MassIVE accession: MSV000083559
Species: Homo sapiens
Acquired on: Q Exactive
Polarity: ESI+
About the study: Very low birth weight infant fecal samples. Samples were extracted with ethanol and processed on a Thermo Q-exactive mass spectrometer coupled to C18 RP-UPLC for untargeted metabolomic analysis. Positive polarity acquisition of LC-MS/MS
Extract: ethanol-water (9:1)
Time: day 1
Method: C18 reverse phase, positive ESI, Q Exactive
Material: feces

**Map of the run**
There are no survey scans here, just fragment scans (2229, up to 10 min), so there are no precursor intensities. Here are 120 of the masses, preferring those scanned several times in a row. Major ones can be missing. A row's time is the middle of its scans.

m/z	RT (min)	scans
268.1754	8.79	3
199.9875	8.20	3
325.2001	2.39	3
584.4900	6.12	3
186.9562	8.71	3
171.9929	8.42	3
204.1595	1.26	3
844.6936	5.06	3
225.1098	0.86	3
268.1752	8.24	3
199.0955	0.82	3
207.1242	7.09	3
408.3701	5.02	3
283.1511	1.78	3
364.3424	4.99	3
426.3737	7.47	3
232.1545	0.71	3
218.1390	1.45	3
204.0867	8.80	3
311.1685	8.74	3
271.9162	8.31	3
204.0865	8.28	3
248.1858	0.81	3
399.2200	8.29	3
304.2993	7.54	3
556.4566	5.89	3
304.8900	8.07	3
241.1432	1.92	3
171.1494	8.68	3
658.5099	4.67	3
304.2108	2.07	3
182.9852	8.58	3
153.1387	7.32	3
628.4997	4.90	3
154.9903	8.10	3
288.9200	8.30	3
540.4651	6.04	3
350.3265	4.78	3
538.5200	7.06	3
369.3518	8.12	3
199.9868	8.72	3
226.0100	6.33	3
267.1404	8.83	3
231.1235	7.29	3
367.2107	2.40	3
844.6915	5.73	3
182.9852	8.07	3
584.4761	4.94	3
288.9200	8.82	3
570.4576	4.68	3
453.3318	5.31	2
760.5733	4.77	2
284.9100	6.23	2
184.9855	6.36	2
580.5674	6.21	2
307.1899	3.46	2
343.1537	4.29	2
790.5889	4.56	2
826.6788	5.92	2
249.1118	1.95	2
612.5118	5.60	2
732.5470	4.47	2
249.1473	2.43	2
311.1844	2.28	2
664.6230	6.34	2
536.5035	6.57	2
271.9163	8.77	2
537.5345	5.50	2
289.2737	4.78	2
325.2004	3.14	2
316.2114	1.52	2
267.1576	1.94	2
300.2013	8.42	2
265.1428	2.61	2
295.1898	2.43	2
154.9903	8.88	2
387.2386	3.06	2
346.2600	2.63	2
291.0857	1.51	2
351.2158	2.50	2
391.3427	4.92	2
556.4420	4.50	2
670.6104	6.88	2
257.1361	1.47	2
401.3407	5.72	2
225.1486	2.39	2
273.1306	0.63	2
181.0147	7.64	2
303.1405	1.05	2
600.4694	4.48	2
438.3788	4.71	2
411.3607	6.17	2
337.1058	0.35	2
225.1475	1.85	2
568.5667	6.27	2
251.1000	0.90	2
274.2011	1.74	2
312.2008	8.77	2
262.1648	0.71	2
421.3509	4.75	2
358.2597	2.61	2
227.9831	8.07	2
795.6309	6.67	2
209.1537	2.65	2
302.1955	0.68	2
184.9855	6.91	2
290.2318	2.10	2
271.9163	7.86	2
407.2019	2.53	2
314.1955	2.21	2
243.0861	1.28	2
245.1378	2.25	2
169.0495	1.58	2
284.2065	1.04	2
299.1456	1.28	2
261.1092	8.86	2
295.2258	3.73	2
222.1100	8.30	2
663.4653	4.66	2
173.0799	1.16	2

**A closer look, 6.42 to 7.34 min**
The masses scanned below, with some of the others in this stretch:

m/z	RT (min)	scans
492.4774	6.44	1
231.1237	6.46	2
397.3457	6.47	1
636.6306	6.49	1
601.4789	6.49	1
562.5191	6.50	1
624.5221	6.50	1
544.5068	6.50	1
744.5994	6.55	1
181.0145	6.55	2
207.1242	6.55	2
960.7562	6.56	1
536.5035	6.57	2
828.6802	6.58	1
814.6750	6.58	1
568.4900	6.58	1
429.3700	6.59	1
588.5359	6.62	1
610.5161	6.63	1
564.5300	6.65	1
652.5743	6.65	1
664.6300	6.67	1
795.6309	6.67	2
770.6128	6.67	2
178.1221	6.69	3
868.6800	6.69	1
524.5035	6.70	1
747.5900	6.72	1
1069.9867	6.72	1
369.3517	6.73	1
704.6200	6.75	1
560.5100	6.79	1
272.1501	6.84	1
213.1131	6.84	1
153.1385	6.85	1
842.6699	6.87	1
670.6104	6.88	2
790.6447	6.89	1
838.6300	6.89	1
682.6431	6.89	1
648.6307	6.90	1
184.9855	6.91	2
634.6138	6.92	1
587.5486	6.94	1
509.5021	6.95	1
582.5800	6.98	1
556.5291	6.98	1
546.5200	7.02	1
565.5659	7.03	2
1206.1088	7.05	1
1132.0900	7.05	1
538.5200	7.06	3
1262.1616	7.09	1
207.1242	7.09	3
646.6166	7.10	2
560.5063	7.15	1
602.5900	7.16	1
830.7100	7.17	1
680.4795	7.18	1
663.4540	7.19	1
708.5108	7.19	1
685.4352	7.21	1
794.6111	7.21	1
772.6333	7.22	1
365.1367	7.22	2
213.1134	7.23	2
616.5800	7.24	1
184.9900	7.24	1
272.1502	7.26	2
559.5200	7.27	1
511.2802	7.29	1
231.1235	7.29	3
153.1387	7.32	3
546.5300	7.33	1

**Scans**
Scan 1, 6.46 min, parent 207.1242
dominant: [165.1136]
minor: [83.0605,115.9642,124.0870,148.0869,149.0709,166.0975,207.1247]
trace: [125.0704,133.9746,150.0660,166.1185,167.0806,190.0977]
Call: C10H15N4O+; most likely C10H14N4O as [M+H]+. No structure assigned.

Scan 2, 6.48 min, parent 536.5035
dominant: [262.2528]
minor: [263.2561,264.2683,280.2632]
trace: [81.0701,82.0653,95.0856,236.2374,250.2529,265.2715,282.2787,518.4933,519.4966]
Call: Tentatively the lipid Cer 34:2;O2 (C34H65NO3, [M+H]+).

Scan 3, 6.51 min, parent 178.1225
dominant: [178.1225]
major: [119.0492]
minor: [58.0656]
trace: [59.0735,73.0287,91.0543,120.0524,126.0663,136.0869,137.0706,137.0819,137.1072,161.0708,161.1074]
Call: Composition C11H16NO+; not identified further.
Candidates for C11H16NO [M]+, with the chance of each: (2-formylphenyl)methyl-trimethylazanium, C[N+](C)(C)Cc1ccccc1C=O (8%); (3-formylphenyl)methyl-trimethylazanium, C[N+](C)(C)Cc1cccc(C=O)c1 (5%); other (87%)

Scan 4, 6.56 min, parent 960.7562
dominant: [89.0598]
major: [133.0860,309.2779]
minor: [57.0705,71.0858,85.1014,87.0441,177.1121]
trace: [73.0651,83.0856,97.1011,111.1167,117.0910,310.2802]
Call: C50H106NO15+; most likely C50H102O15 as [M+NH4]+. No structure assigned.
Candidates for C50H102O15 [M+NH4]+, with the chance of each: CCCCCCCCCCCCCCCCCCCCCCOCCOCCOCCOCCOCCOCCOCCOCCOCCOCCOCCOCCOCCOCCO (in silico) (15%); other (85%)

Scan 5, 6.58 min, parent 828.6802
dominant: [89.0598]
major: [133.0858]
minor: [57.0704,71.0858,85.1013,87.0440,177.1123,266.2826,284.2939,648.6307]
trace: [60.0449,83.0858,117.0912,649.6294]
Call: Ion formula probably C44H94NO12+.
Candidates for C44H90O12 [M+NH4]+, with the chance of each: CCCCCCCCCCCCCCCCCCCCCCOCCOCCOCCOCCOCCOCCOCCOCCOCCOCCOCCO (in silico) (17%); other (83%)

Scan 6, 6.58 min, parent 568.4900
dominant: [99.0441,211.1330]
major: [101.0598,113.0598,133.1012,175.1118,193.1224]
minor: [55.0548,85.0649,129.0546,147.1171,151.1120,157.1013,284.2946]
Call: Fragments with one fitting formula: 157.1013 C12H13+, 147.1171 C11H15+, 133.1012 C10H13+, 55.0548 C4H7+. Ranked ion formulas (unconfirmed): C34H66NO5+ 0.40.

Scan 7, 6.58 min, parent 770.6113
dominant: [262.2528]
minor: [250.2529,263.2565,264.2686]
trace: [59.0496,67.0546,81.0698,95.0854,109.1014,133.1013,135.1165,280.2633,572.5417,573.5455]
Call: C44H84NO9+; most likely C44H83NO9 as [M+H]+. No structure assigned.

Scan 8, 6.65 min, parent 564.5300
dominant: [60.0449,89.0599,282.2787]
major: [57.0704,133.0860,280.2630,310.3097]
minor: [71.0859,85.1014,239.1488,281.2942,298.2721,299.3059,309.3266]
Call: Fragments with one fitting formula: 89.0599 C4H9O2+, 85.1014 C6H13+, 71.0859 C5H11+, 60.0449 C2H6NO+, 57.0704 C4H9+. Often a marker: 89.0599 (polyethylene glycol unit); isomers are possible.

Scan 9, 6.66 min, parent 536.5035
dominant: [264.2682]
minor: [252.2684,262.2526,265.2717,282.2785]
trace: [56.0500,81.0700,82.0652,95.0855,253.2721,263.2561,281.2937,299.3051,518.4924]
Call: ceramide; Cer 18:1;O2/16:1; C34H65NO3; [M+H]+.

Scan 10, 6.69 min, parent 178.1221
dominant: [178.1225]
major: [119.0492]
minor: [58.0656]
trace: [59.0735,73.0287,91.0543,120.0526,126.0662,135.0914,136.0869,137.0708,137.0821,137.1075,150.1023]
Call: Composition C11H16NO+; not identified further.
Candidates for C11H16NO [M]+, with the chance of each: (2-formylphenyl)methyl-trimethylazanium, C[N+](C)(C)Cc1ccccc1C=O (8%); (3-formylphenyl)methyl-trimethylazanium, C[N+](C)(C)Cc1cccc(C=O)c1 (5%); other (87%)

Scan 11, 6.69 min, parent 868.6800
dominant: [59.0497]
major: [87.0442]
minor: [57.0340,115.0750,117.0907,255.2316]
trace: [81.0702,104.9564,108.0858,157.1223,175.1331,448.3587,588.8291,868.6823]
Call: Tentatively the lipid HexCer 42:0;O4 (C48H95NO10, [M+Na]+). Another ion of the same compound would help confirm this.

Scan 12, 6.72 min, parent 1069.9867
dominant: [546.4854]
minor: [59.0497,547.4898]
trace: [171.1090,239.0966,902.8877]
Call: Composition C66H130N2NaO6+; not identified further. Another ion of the same compound would help confirm this. Much of the strong signal is not assigned to this ion.

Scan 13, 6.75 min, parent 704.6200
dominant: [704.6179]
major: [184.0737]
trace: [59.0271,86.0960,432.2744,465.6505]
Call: Fragments with one fitting formula: 86.0960 C5H12N+. Ranked ion formulas (unconfirmed): C44H82NO5+ 0.20.

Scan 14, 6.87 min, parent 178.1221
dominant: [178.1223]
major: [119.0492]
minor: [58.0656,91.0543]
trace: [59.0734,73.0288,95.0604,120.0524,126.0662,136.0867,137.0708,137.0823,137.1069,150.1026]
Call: Composition C11H16NO+; not identified further.
Candidates for C11H16NO [M]+, with the chance of each: (2-formylphenyl)methyl-trimethylazanium, C[N+](C)(C)Cc1ccccc1C=O (8%); (3-formylphenyl)methyl-trimethylazanium, C[N+](C)(C)Cc1cccc(C=O)c1 (5%); other (87%)

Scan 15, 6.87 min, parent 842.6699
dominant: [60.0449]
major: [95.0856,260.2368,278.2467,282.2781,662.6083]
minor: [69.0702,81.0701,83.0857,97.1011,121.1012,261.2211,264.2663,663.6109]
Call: Losses from the precursor: C6H12O6 to 662.6083. Fragments with one fitting formula: 121.1012 C9H13+, 95.0856 C7H11+, 83.0857 C6H11+, 81.0701 C6H9+, 60.0449 C2H6NO+.

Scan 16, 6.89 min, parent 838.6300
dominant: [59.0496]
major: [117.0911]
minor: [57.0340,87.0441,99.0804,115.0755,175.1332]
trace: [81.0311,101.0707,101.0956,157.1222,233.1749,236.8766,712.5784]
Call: Fragments with one fitting formula: 87.0441 C4H7O2+, 59.0496 C3H7O+, 57.0340 C3H5O+.

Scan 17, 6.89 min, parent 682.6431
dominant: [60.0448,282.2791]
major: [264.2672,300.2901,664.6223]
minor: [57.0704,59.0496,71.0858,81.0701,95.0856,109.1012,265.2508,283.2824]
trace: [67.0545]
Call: Fragments with one fitting formula: 109.1012 C8H13+, 95.0856 C7H11+, 81.0701 C6H9+, 60.0448 C2H6NO+, 59.0496 C3H7O+.

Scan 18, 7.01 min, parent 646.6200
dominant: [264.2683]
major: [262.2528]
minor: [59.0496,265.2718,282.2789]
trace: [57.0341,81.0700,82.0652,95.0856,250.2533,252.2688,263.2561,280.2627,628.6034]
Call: Fragments with one fitting formula: 82.0652 C5H8N+, 59.0496 C3H7O+.

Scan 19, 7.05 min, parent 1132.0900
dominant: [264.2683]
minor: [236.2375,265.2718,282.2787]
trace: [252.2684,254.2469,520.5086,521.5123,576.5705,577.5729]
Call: Ion formula probably C72H143N2O6+.

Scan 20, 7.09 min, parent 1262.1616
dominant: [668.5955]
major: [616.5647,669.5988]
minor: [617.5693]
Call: Composition C80H154N2NaO6+; not identified further. Another ion of the same compound would help confirm this. Much of the strong signal is not assigned to this ion.

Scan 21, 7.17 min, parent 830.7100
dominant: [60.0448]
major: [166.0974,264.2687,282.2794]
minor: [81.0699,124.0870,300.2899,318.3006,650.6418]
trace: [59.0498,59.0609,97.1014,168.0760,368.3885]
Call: C48H96NO9+; most likely C48H95NO9 as [M+H]+. No structure assigned.

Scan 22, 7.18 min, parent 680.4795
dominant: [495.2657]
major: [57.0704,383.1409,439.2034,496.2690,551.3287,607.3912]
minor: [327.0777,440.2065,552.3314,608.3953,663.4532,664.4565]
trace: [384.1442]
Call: Losses from the precursor: NH3 to 663.4532. [M+NH4]+ of C42H63O4P, probably Tris(2,4-di-tert-butylphenyl)phosphate, CC(C)(C)c1ccc(OP(=O)(Oc2ccc(C(C)(C)C)cc2C(C)(C)C)Oc2ccc(C(C)(C)C)cc2C(C)(C)C)c(C(C)(C)C)c1.
Candidates for C42H63O4P [M+NH4]+, with the chance of each: Tris(2,4-di-tert-butylphenyl)phosphate, CC(C)(C)c1ccc(OP(=O)(Oc2ccc(C(C)(C)C)cc2C(C)(C)C)Oc2ccc(C(C)(C)C)cc2C(C)(C)C)c(C(C)(C)C)c1 (86%); other (14%)

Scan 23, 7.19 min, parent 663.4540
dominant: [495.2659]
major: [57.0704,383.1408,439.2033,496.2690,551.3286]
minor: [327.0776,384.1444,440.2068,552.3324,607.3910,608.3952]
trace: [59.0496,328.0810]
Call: Elutes with scan 22, and the two masses fit one molecule, C42H63O4P, as [M+NH4]+ there and [M+H]+ here. [M+H]+ of Tris(2,4-di-tert-butylphenyl)phosphate (C42H63O4P); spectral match. CC(C)(C)c1ccc(OP(=O)(Oc2ccc(C(C)(C)C)cc2C(C)(C)C)Oc2ccc(C(C)(C)C)cc2C(C)(C)C)c(C(C)(C)C)c1

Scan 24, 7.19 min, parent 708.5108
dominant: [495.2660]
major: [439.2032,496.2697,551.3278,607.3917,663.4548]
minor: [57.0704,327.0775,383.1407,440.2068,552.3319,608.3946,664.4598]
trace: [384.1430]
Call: Losses from the precursor: C2H7N to 663.4548. Fragments with one fitting formula: 57.0704 C4H9+.

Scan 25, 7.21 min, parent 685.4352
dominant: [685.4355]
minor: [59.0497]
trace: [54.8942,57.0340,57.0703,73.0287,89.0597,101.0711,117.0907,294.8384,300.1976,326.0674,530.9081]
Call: Appears at about the same time as scan 22, and the two masses fit one molecule, C42H63O4P, as [M+NH4]+ there and [M+Na]+ here. [M+Na]+ of C42H63O4P, probably Tris(2,4-di-tert-butylphenyl)phosphate, CC(C)(C)c1ccc(OP(=O)(Oc2ccc(C(C)(C)C)cc2C(C)(C)C)Oc2ccc(C(C)(C)C)cc2C(C)(C)C)c(C(C)(C)C)c1. Likely class: Organic phosphoric acids and derivatives. Another ion of the same compound would help confirm this.

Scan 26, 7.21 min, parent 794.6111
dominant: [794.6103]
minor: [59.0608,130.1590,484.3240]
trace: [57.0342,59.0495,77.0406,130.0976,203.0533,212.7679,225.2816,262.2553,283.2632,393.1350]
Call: Probably HexCer 38:1;O3, C44H85NO9, as [M+Na]+. Another ion of the same compound would help confirm this.

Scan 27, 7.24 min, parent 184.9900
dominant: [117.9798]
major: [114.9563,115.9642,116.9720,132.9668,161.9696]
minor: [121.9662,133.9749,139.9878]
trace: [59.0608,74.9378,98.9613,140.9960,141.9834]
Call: Likely inorganic or metal-containing ion.

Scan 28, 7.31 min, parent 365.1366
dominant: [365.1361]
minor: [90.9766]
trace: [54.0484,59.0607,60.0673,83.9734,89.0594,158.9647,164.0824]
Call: Composition C20H22NaO5+; not identified further. Another ion of the same compound would help confirm this.

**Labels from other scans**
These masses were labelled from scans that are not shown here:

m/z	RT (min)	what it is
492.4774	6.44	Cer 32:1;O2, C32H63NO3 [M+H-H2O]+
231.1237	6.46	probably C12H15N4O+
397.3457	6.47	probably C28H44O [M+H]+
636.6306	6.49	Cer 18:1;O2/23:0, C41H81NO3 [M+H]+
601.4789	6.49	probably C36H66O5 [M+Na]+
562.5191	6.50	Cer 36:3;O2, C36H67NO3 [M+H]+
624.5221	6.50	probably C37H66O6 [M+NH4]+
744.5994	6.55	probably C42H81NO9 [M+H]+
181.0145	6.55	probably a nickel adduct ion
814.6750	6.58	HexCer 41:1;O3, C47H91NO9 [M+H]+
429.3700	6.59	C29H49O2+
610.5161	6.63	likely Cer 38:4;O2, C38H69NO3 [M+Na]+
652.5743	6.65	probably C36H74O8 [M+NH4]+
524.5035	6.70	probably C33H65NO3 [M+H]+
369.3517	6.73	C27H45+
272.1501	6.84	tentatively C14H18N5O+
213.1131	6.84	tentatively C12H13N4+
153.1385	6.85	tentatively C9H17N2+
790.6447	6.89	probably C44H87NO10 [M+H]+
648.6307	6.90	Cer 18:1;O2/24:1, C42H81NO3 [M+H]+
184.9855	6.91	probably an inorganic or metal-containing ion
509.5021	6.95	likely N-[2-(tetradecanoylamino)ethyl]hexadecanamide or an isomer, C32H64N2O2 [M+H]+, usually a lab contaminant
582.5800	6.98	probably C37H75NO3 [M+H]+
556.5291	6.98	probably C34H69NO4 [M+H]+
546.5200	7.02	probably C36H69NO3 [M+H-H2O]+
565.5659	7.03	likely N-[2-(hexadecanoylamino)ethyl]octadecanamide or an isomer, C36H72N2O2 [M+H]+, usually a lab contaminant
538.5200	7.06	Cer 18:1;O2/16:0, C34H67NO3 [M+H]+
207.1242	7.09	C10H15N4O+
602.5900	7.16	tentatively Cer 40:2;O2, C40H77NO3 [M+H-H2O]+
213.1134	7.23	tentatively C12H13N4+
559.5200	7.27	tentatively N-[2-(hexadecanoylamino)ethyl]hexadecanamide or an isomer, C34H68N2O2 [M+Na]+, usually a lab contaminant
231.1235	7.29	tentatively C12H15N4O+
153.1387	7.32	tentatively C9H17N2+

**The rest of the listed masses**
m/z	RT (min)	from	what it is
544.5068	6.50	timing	probably [M+H-H2O]+ of the molecule that gives 562.5191 (Cer 36:3;O2)
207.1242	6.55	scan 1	probably C10H14N4O [M+H]+
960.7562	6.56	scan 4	probably C50H102O15 [M+NH4]+
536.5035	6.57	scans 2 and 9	Cer 18:1;O2/16:1, C34H65NO3 [M+H]+
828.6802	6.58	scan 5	tentatively C44H94NO12+
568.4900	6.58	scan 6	not assigned
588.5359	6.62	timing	probably [M+H]+ of the molecule that gives 610.5161 (likely Cer 38:4;O2)
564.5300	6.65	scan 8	not assigned
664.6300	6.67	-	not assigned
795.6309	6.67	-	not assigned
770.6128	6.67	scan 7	probably C44H83NO9 [M+H]+
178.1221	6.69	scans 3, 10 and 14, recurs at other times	C11H16NO+ (perhaps background, or a peak's tail)
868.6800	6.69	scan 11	tentatively HexCer 42:0;O4, C48H95NO10 [M+Na]+
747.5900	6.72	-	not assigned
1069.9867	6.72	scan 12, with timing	probably [2M+Na]+ of the molecule that gives 524.5035 (C33H65NO3)
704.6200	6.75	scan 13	not assigned
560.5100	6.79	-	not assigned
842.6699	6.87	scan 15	not assigned
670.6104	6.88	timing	probably [M+Na]+ of the molecule that gives 648.6307 (Cer 18:1;O2/24:1)
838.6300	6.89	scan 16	not assigned
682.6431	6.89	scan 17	not assigned
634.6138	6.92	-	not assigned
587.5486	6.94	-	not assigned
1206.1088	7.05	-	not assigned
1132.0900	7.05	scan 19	tentatively C72H143N2O6+
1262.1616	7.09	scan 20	probably C80H154N2NaO6+ (the spectrum may be mixed)
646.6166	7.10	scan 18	not assigned
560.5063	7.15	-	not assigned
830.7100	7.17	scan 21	probably C48H95NO9 [M+H]+
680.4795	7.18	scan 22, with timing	probably [M+NH4]+ of the molecule that gives 663.4540 (putatively Tris(2,4-di-tert-butylphenyl)phosphate), usually a lab contaminant
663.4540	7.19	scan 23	putatively Tris(2,4-di-tert-butylphenyl)phosphate, C42H63O4P [M+H]+, usually a lab contaminant
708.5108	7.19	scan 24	not assigned
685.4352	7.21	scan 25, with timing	probably [M+Na]+ of the molecule that gives 663.4540 (putatively Tris(2,4-di-tert-butylphenyl)phosphate), usually a lab contaminant
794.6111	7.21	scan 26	likely HexCer 38:1;O3, C44H85NO9 [M+Na]+
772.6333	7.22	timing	probably [M+H]+ of the molecule that gives 794.6111 (likely HexCer 38:1;O3)
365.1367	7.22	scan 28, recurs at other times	probably C20H22NaO5+ (perhaps background, or a peak's tail)
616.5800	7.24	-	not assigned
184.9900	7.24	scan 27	probably an inorganic or metal-containing ion
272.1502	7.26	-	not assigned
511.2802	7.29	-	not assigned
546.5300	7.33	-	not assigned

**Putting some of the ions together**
- At 6.50 min, 2 masses probably come from one molecule, Cer 36:3;O2 (C36H67NO3): 562.5191 [M+H]+ and 544.5068 [M+H-H2O]+.
- At 6.63 min, 2 masses probably come from one molecule, likely Cer 38:4;O2 (C38H69NO3): 610.5161 [M+Na]+ and 588.5359 [M+H]+.
- At 6.70 min, 2 masses probably come from one molecule, C33H65NO3: 524.5035 [M+H]+ and 1069.9867 [2M+Na]+.
- At 6.90 min, 2 masses probably come from one molecule, Cer 18:1;O2/24:1 (C42H81NO3): 648.6307 [M+H]+ and 670.6104 [M+Na]+.
- At 7.19 min, 3 masses probably come from one molecule, putatively Tris(2,4-di-tert-butylphenyl)phosphate (C42H63O4P), usually a lab contaminant: 663.4540 [M+H]+, 685.4352 [M+Na]+ and 680.4795 [M+NH4]+.
- At 7.21 min, 2 masses probably come from one molecule, likely HexCer 38:1;O3 (C44H85NO9): 794.6111 [M+Na]+ and 772.6333 [M+H]+.